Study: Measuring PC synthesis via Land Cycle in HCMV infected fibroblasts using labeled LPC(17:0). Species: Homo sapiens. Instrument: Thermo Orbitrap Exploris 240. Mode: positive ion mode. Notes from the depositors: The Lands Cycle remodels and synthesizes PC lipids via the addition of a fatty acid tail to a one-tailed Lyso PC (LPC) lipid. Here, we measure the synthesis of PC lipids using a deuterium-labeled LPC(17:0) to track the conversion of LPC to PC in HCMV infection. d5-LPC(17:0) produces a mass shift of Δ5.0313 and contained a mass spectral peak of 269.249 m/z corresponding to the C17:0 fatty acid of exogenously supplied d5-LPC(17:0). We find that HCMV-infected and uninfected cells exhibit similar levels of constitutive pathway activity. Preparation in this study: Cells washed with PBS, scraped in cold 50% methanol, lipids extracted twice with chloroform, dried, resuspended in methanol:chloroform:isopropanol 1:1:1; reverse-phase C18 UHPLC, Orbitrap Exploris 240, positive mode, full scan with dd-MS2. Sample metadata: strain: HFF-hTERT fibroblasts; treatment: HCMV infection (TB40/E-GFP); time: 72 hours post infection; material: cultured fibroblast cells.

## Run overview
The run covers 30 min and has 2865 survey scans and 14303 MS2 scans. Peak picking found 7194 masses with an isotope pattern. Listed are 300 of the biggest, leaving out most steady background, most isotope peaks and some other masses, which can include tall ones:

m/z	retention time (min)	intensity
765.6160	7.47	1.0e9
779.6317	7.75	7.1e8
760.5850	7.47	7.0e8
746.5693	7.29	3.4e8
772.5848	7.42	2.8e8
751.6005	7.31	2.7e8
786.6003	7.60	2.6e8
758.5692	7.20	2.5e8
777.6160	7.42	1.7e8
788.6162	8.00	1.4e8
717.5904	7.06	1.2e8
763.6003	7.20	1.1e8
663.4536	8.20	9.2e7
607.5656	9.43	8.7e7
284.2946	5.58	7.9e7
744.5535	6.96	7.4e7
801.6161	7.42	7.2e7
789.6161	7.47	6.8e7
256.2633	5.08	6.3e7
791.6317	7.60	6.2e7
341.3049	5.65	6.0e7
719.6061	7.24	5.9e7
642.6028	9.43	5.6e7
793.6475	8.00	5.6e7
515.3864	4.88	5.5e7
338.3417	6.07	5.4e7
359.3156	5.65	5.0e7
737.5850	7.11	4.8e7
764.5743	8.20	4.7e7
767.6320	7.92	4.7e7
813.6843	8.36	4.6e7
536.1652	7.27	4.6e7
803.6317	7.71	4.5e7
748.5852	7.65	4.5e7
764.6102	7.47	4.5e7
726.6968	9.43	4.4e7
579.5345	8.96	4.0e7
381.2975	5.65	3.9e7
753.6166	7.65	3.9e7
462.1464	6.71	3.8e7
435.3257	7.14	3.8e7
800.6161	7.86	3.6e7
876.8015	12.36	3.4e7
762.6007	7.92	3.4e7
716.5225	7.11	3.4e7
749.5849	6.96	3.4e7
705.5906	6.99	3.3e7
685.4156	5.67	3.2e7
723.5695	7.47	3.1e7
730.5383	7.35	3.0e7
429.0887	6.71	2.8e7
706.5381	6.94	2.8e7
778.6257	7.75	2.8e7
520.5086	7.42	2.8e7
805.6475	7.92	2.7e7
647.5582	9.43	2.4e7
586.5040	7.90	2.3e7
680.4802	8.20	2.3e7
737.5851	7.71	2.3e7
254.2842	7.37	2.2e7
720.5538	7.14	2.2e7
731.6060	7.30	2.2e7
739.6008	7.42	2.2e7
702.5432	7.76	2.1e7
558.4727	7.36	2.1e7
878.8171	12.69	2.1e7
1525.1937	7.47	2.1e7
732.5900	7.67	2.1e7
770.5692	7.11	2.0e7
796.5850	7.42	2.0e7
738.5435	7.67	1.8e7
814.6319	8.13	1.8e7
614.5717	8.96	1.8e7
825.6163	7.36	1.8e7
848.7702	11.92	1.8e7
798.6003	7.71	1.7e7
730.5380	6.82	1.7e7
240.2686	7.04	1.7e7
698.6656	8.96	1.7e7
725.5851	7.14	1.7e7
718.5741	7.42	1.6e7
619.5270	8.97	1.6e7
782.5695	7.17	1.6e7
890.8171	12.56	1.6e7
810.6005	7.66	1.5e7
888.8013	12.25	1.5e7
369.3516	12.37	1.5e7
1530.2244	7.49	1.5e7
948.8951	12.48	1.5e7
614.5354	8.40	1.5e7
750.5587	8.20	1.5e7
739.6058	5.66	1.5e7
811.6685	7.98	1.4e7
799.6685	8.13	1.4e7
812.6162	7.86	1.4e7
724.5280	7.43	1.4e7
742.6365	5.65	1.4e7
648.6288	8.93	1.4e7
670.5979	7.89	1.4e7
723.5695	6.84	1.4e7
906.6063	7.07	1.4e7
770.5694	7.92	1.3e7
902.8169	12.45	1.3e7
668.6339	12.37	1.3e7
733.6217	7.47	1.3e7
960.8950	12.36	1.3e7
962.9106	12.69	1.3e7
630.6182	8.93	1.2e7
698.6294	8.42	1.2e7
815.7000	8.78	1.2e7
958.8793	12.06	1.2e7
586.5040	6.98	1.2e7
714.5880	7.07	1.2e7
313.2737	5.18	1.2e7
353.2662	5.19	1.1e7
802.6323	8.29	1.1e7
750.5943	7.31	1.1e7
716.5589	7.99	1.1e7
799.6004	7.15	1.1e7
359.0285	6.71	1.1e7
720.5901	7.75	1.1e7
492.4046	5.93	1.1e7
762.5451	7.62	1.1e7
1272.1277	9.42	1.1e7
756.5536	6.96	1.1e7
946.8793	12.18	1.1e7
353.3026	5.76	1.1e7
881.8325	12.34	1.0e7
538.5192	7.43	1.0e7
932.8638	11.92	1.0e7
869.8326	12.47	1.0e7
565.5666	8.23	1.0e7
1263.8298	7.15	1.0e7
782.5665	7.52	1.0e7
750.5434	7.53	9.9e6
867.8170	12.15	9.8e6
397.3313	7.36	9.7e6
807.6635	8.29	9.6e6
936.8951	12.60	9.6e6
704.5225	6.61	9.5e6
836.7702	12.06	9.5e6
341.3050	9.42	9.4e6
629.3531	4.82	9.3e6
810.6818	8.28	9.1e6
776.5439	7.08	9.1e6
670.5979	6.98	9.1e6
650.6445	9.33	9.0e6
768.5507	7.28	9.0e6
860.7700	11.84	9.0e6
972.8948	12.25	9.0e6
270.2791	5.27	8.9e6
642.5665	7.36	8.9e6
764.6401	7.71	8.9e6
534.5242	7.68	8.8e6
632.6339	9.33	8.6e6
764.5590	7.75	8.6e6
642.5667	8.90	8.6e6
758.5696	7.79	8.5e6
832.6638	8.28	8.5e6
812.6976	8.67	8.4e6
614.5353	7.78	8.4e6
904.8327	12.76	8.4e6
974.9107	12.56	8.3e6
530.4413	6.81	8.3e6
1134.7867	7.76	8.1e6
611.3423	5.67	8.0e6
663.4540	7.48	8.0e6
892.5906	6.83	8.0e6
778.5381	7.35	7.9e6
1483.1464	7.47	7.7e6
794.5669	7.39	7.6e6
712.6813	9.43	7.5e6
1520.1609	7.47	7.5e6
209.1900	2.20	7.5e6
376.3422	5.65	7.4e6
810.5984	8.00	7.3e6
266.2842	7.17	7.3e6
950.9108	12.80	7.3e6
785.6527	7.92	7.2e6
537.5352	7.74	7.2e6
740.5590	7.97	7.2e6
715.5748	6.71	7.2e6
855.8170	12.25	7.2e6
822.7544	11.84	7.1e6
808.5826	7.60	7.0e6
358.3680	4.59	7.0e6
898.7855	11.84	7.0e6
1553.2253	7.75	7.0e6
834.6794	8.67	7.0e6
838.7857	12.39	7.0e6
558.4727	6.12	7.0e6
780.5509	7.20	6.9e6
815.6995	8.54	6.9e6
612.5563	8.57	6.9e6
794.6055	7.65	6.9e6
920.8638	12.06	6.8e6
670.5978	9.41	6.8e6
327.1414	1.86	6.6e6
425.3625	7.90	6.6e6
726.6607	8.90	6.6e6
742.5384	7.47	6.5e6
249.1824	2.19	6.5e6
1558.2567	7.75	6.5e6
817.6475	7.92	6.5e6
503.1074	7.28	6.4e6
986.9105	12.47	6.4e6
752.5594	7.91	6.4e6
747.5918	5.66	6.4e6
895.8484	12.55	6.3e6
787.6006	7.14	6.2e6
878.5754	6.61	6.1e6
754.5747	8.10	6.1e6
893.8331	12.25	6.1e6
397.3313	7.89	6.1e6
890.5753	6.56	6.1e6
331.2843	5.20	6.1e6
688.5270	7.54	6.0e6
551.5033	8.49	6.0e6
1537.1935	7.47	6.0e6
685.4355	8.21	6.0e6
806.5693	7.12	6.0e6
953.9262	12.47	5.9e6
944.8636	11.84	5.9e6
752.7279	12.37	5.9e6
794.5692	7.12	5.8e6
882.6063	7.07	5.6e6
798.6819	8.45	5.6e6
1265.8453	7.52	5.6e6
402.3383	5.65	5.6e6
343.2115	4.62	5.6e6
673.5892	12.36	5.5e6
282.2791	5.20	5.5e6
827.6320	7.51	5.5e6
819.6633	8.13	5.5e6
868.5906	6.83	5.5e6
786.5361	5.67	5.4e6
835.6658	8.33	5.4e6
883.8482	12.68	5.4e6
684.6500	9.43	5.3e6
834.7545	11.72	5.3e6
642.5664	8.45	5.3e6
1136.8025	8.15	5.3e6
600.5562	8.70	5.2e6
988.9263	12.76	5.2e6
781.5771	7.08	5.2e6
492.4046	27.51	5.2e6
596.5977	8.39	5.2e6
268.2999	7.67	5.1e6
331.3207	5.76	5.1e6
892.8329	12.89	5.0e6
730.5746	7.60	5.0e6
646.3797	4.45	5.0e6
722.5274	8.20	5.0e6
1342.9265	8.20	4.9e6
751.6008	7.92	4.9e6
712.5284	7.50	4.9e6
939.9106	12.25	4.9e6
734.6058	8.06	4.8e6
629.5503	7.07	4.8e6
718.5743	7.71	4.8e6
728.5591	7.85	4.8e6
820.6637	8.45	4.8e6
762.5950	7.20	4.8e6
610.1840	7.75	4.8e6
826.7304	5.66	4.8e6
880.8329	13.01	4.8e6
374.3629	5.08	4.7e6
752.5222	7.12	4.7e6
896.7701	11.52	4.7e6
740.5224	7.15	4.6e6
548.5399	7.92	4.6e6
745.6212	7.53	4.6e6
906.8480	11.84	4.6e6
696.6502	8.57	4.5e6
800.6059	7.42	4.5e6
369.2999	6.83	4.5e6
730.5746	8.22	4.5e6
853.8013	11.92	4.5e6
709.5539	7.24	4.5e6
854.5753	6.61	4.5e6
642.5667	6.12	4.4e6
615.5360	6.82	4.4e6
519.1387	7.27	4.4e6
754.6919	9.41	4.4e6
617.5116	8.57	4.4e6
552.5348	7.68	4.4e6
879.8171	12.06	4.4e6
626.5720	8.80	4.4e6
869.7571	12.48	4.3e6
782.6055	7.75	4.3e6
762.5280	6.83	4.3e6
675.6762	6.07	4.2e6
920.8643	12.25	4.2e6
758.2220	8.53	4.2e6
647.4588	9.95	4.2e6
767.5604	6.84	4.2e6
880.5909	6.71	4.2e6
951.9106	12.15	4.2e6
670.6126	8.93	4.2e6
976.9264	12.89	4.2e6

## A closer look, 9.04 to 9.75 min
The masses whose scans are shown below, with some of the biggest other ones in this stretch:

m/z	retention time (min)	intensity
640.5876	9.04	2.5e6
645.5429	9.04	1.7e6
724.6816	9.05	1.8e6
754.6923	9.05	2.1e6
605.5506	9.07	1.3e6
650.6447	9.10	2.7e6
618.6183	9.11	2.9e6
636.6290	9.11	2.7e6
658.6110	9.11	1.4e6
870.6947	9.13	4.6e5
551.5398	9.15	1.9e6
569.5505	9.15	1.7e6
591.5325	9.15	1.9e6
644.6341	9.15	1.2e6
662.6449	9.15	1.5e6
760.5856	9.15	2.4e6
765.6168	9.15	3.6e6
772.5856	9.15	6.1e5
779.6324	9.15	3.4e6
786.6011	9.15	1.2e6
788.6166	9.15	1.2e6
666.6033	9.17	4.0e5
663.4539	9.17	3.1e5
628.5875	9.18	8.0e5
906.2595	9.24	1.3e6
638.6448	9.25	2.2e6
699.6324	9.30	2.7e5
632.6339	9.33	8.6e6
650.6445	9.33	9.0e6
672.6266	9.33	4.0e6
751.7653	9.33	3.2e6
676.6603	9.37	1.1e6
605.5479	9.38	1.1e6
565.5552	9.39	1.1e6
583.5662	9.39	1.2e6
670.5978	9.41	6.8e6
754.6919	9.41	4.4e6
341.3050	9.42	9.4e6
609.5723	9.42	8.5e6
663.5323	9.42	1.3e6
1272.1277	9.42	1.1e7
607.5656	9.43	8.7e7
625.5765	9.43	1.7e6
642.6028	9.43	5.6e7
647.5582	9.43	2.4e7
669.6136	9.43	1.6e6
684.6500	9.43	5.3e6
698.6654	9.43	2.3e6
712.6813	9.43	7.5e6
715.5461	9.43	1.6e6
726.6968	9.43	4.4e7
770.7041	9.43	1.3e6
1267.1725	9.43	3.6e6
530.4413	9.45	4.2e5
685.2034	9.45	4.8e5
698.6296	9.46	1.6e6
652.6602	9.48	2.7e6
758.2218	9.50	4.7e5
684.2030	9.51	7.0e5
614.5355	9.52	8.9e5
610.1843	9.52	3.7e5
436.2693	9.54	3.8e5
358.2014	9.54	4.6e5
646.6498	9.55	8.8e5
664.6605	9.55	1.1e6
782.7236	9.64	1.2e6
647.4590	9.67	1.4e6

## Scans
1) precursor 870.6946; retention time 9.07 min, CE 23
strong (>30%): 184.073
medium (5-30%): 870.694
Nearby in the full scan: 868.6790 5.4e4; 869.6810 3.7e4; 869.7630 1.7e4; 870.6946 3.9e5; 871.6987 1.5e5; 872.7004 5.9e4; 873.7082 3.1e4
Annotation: Ion C50H97NO8P+, likely [M+H]+ of C50H96NO8P; structure open.

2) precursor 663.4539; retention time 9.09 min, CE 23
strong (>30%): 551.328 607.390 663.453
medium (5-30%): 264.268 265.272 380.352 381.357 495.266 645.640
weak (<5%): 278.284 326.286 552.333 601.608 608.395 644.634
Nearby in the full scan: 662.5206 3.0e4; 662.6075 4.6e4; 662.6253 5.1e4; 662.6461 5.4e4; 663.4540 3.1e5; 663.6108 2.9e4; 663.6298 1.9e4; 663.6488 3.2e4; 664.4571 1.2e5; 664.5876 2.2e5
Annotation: Tentatively Tris(2,4-di-tert-butylphenyl)phosphate, CC(C)(C)c1ccc(OP(=O)(Oc2ccc(C(C)(C)C)cc2C(C)(C)C)Oc2ccc(C(C)(C)C)cc2C(C)(C)C)c(C(C)(C)C)c1 (C42H63O4P, [M+H]+). A better scan would help confirm this.
Possible structures for C42H63O4P [M+H]+ (probability):
  55% Tris(2,4-di-tert-butylphenyl)phosphate, CC(C)(C)c1ccc(OP(=O)(Oc2ccc(C(C)(C)C)cc2C(C)(C)C)Oc2ccc(C(C)(C)C)cc2C(C)(C)C)c(C(C)(C)C)c1
  45% something else

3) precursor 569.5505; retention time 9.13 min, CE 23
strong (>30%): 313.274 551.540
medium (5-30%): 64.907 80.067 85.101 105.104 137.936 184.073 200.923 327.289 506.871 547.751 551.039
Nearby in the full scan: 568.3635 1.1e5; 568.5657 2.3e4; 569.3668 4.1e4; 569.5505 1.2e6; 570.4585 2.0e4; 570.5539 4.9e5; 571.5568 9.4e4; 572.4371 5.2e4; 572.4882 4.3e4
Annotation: Composition C36H73O4+; not identified further. Likely class: Glycerolipids.

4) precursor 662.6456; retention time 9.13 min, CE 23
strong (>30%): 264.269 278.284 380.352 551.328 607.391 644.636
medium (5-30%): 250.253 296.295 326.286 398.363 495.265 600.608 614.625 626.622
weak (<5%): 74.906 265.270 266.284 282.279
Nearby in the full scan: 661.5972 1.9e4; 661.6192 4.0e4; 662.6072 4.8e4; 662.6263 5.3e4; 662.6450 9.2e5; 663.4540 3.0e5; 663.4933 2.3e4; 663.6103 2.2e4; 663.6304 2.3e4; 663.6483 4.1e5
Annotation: Level 3: Cer 43:2;O2 | C43H83NO3 | [M+H]+.

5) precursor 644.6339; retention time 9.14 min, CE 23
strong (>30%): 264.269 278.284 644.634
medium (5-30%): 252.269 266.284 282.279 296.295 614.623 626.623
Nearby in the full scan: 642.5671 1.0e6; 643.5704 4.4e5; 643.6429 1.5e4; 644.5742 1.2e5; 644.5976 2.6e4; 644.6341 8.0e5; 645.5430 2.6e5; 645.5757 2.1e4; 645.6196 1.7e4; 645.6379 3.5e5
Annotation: Elutes with scan 4, and the two masses fit one molecule, C43H83NO3, as [M+H]+ there and [M+H-H2O]+ here. That would make the ion C43H82NO2+.

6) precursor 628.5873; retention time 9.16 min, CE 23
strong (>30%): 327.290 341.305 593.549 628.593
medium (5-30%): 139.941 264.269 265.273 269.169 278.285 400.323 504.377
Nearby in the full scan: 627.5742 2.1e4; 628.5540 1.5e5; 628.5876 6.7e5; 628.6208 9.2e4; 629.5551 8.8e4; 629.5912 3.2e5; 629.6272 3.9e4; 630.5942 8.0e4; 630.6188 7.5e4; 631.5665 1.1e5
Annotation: Assigned product ions: 593.549 C38H73O4+, 341.305 C21H41O3+, 327.290 C20H39O3+. Precursor ion composition C38H78NO5+; no structure assigned.

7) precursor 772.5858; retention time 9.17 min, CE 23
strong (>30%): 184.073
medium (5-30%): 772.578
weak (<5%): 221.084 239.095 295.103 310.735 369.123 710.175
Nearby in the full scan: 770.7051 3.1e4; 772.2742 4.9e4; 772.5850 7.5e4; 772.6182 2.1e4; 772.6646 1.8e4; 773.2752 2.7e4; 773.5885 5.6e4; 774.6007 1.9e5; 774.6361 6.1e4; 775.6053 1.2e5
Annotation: Ion formula probably C43H83NO8P+. The spectrum may be mixed.

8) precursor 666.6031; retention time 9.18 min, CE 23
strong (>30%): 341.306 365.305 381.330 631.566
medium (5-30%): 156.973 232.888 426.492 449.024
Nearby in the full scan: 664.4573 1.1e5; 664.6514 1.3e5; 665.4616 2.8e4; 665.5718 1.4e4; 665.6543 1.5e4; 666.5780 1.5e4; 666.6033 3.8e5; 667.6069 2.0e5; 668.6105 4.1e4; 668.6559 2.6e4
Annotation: Assigned product ions: 631.566 C41H75O4+, 365.305 C23H41O3+, 341.306 C21H41O3+. [M+NH4]+ of DG 18:0_20:2, C41H76O5 (rule-based lipid annotation).

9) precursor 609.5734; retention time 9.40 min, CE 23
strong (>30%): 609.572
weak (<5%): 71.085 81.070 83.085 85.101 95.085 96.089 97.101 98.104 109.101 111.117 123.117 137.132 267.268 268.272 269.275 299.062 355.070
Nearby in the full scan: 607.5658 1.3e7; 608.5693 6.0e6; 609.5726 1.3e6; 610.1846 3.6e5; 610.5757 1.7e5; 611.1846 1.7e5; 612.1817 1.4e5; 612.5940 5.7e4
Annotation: Ion formula probably C39H75O4+. The selected precursor is its M+2 isotope peak.

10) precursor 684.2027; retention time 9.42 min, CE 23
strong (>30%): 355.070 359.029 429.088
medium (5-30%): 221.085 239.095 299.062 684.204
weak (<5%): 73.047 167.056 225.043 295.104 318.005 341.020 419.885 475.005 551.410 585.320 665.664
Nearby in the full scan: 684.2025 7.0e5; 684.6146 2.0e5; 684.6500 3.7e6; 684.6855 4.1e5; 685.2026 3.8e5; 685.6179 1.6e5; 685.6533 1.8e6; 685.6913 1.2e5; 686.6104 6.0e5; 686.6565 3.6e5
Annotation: Reads as siloxane background ion. The spectrum may be mixed.

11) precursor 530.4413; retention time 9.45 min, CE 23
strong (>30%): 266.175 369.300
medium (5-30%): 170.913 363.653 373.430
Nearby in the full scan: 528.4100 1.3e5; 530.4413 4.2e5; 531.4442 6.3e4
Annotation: Ion formula probably C30H60NO6+.

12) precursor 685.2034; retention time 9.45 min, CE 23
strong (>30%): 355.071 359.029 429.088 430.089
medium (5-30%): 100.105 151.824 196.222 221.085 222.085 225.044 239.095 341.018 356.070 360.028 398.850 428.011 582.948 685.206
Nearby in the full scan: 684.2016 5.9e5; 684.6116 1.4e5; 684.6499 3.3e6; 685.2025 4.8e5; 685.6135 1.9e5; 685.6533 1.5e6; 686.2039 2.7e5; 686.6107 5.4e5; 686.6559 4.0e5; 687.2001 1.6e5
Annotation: Reads as siloxane background ion. The spectrum may be mixed.

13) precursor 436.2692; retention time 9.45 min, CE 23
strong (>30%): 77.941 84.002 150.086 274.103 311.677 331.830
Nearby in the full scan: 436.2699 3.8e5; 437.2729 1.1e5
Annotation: Ion formula probably C24H38NO6+. A better scan would help confirm this. Some main peaks are unassigned, so the spectrum may be mixed.

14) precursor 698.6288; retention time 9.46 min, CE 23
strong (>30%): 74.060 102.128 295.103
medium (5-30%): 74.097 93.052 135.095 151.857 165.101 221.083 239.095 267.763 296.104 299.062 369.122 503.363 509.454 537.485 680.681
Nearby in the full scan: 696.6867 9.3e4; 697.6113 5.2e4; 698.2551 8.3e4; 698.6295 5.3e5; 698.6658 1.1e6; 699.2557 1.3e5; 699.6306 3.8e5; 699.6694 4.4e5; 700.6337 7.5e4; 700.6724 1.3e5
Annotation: Ion formula probably C42H84NO6+. A better scan would help confirm this. The spectrum may be mixed.

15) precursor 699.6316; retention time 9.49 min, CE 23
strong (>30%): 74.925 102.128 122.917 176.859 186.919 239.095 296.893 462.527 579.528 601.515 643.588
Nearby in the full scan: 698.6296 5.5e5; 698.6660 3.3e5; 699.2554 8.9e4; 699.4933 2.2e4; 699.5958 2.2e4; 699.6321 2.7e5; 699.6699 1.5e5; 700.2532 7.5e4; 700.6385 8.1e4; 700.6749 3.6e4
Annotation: Reads as inorganic or metal-containing ion. The spectrum may be mixed.

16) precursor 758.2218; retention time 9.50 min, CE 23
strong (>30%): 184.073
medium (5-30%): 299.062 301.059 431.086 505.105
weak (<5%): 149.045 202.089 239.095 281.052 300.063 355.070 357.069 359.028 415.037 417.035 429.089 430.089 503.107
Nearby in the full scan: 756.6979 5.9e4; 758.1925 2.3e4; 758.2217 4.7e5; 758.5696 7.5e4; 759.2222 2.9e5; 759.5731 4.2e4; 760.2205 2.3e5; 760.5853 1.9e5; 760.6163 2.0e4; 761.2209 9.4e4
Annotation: Reads as siloxane background ion. A better scan would help confirm this.

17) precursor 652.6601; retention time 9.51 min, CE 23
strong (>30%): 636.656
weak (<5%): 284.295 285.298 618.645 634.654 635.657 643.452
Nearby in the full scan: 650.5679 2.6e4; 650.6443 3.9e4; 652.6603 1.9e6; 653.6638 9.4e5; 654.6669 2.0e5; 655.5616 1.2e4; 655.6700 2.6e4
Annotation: Composition C42H86NO3+; not identified further. A better scan would help confirm this. Some main peaks are unassigned, so the spectrum may be mixed.

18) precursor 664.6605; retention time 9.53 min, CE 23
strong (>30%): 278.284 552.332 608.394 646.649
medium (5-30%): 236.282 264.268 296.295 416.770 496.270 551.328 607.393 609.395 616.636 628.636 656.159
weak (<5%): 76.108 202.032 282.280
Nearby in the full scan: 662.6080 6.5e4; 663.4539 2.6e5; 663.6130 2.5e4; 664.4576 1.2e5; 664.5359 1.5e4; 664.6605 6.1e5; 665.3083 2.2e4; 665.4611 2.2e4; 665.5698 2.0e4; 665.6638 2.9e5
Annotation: Assigned product ions: 646.649 C43H84NO2+, 296.295 C19H38NO+, 278.284 C19H36N+, 264.268 C18H34N+. Composition C43H86NO3+; not identified further. Some main peaks are unassigned, so the spectrum may be mixed.

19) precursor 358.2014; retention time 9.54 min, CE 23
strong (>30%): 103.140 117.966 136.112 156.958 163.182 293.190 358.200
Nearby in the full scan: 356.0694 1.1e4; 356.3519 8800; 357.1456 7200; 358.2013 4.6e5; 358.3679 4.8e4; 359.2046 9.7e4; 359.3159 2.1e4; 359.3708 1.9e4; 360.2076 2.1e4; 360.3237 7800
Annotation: Ion formula probably C21H28NO4+. A better scan would help confirm this.

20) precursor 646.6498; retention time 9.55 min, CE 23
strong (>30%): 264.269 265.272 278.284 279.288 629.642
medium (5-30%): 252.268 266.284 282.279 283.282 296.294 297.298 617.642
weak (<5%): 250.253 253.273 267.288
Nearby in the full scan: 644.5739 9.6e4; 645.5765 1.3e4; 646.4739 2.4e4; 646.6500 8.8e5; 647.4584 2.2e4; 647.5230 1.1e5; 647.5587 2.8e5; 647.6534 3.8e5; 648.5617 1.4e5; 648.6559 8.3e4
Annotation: Appears at about the same time as scan 18, whose fragments include this mass, so it may be a piece formed before the scan. From this scan alone: Fragments: 296.294 C19H38NO+, 282.279 C18H36NO+, 278.284 C19H36N+, 264.269 C18H34N+. Ion formula probably C43H84NO2+.

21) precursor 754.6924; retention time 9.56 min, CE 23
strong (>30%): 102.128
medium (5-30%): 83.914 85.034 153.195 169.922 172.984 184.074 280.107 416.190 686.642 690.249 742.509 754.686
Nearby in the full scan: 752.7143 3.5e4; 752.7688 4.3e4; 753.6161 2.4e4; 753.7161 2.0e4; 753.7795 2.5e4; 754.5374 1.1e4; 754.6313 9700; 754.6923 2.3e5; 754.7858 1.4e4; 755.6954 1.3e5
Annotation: Ion formula probably C46H92NO6+. A better scan would help confirm this.

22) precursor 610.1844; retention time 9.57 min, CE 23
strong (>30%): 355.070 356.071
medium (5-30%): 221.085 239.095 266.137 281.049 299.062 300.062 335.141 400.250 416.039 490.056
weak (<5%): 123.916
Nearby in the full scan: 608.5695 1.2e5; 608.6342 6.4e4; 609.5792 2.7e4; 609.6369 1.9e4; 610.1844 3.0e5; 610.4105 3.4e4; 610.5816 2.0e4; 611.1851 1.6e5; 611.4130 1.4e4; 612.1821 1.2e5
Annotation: Reads as siloxane background ion.

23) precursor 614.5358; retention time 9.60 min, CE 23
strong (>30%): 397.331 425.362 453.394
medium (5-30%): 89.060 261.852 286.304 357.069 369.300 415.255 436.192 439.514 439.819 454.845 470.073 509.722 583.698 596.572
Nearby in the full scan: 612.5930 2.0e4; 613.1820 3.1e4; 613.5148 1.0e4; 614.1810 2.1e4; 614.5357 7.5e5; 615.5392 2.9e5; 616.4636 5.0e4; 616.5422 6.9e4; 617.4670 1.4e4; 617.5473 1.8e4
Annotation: Ion formula probably C36H72NO6+.

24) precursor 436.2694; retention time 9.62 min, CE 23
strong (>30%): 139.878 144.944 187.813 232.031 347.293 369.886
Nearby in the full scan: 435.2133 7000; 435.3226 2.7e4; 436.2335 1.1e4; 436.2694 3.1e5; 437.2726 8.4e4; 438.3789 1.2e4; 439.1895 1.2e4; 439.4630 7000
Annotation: Ion formula probably C24H38NO6+. A better scan would help confirm this. Some main peaks are unassigned, so the spectrum may be mixed.

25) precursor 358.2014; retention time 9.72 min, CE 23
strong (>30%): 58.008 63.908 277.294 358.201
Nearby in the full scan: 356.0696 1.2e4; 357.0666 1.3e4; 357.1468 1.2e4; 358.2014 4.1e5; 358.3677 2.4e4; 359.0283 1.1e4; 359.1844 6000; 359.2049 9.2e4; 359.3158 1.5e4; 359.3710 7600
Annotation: Ion formula probably C21H28NO4+. A better scan would help confirm this.

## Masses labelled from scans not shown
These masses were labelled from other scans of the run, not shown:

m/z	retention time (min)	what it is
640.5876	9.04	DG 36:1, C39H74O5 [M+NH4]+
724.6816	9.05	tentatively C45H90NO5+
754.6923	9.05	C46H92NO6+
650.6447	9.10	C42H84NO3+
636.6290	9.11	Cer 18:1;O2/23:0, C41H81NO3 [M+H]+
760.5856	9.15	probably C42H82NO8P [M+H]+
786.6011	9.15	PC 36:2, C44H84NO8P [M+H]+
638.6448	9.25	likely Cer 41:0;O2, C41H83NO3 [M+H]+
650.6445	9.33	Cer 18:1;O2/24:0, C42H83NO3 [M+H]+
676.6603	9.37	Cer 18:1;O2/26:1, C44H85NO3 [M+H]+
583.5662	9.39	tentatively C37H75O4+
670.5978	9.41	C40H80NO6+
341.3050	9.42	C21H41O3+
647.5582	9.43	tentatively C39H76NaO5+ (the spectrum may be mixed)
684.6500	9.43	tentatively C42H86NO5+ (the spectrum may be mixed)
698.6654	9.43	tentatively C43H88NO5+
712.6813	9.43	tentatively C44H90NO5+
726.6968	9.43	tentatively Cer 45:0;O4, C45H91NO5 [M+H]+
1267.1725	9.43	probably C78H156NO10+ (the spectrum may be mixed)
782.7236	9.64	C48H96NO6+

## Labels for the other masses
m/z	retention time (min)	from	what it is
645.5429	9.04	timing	probably [M+Na]+ of the molecule that gives 640.5876 (DG 36:1)
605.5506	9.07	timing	probably [M+H-H2O]+ of the molecule that gives 640.5876 (DG 36:1)
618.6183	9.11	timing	probably [M+H-H2O]+ of the molecule that gives 636.6290 (Cer 18:1;O2/23:0)
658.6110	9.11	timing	probably [M+Na]+ of the molecule that gives 636.6290 (Cer 18:1;O2/23:0)
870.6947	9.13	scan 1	probably C50H96NO8P [M+H]+
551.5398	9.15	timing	probably [M+H-H2O]+ of the molecule that gives 569.5505 (C36H72O4)
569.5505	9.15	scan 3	C36H73O4+, which with 591.5325 and 551.5398 fits [M+H]+ of C36H72O4
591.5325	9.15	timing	probably [M+Na]+ of the molecule that gives 569.5505 (C36H72O4)
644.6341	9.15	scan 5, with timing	probably [M+H-H2O]+ of the molecule that gives 662.6449 (Cer 43:2;O2)
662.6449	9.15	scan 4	Cer 43:2;O2, C43H83NO3 [M+H]+
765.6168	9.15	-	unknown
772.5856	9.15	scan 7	tentatively C43H83NO8P+ (the spectrum may be mixed)
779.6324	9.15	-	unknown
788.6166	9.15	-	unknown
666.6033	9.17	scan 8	DG 18:0_20:2, C41H76O5 [M+NH4]+
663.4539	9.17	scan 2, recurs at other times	tentatively Tris(2,4-di-tert-butylphenyl)phosphate, C42H63O4P [M+H]+, usually a lab contaminant (perhaps background, or a peak's tail)
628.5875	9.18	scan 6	C38H78NO5+
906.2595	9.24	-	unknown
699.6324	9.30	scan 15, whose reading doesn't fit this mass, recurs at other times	unknown (perhaps background, or a peak's tail)
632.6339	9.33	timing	probably [M+H-H2O]+ of the molecule that gives 650.6445 (Cer 18:1;O2/24:0)
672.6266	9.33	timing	probably [M+Na]+ of the molecule that gives 650.6445 (Cer 18:1;O2/24:0)
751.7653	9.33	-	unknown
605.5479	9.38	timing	probably [M+Na]+ of the molecule that gives 583.5662 (tentatively C37H74O4)
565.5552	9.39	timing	probably [M+H-H2O]+ of the molecule that gives 583.5662 (tentatively C37H74O4)
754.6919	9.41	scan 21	tentatively C46H92NO6+
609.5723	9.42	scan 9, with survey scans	probably an isotope peak of 607.5656
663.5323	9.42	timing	probably [M+K]+ of the molecule that gives 647.5582 (tentatively C39H76O5)
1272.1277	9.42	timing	probably [2M+Na]+ of the molecule that gives 647.5582 (tentatively C39H76O5)
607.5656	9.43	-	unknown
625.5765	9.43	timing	probably [M+H]+ of the molecule that gives 647.5582 (tentatively C39H76O5)
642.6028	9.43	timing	probably [M+NH4]+ of the molecule that gives 647.5582 (tentatively C39H76O5)
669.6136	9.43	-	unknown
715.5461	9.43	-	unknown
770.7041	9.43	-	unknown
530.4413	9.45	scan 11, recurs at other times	tentatively C30H60NO6+ (perhaps background, or a peak's tail)
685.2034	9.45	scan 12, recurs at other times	probably a siloxane background ion (perhaps background, or a peak's tail)
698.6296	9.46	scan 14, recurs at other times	tentatively C42H84NO6+ (the spectrum may be mixed) (perhaps background, or a peak's tail)
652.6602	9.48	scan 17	probably C42H86NO3+ (the spectrum may be mixed)
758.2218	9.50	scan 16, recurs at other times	probably a siloxane background ion (perhaps background, or a peak's tail)
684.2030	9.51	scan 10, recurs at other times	probably a siloxane background ion (perhaps background, or a peak's tail)
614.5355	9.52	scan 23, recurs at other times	tentatively C36H72NO6+ (perhaps background, or a peak's tail)
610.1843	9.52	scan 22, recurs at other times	probably a siloxane background ion (perhaps background, or a peak's tail)
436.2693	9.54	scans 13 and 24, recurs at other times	tentatively C24H38NO6+ (the spectrum may be mixed) (perhaps background, or a peak's tail)
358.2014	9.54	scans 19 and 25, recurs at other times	tentatively C21H28NO4+ (perhaps background, or a peak's tail)
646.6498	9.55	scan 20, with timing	C43H84NO2+, probably an in-source fragment of the molecule that gives 664.6605 (C43H86NO3+)
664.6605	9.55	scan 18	probably C43H86NO3+ (the spectrum may be mixed)
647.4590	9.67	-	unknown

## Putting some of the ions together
- At 9.04 min, 3 masses probably come from one molecule, DG 36:1 (C39H74O5): 640.5876 [M+NH4]+, 645.5429 [M+Na]+ and 605.5506 [M+H-H2O]+.
- At 9.11 min, 3 masses probably come from one molecule, Cer 18:1;O2/23:0 (C41H81NO3): 636.6290 [M+H]+, 658.6110 [M+Na]+ and 618.6183 [M+H-H2O]+.
- At 9.15 min, 2 masses probably come from one molecule, Cer 43:2;O2 (C43H83NO3): 662.6449 [M+H]+ and 644.6341 [M+H-H2O]+.
- At 9.15 min, 3 masses probably come from one molecule, C36H72O4: 569.5505 [M+H]+, 591.5325 [M+Na]+ and 551.5398 [M+H-H2O]+.
- At 9.33 min, 3 masses probably come from one molecule, Cer 18:1;O2/24:0 (C42H83NO3): 650.6445 [M+H]+, 672.6266 [M+Na]+ and 632.6339 [M+H-H2O]+.
- At 9.39 min, 3 masses probably come from one molecule, C37H74O4: 583.5662 [M+H]+, 605.5479 [M+Na]+ and 565.5552 [M+H-H2O]+.
- At 9.43 min, 5 masses probably come from one molecule, C39H76O5: 647.5582 [M+Na]+, 625.5765 [M+H]+, 642.6028 [M+NH4]+, 663.5323 [M+K]+ and 1272.1277 [2M+Na]+.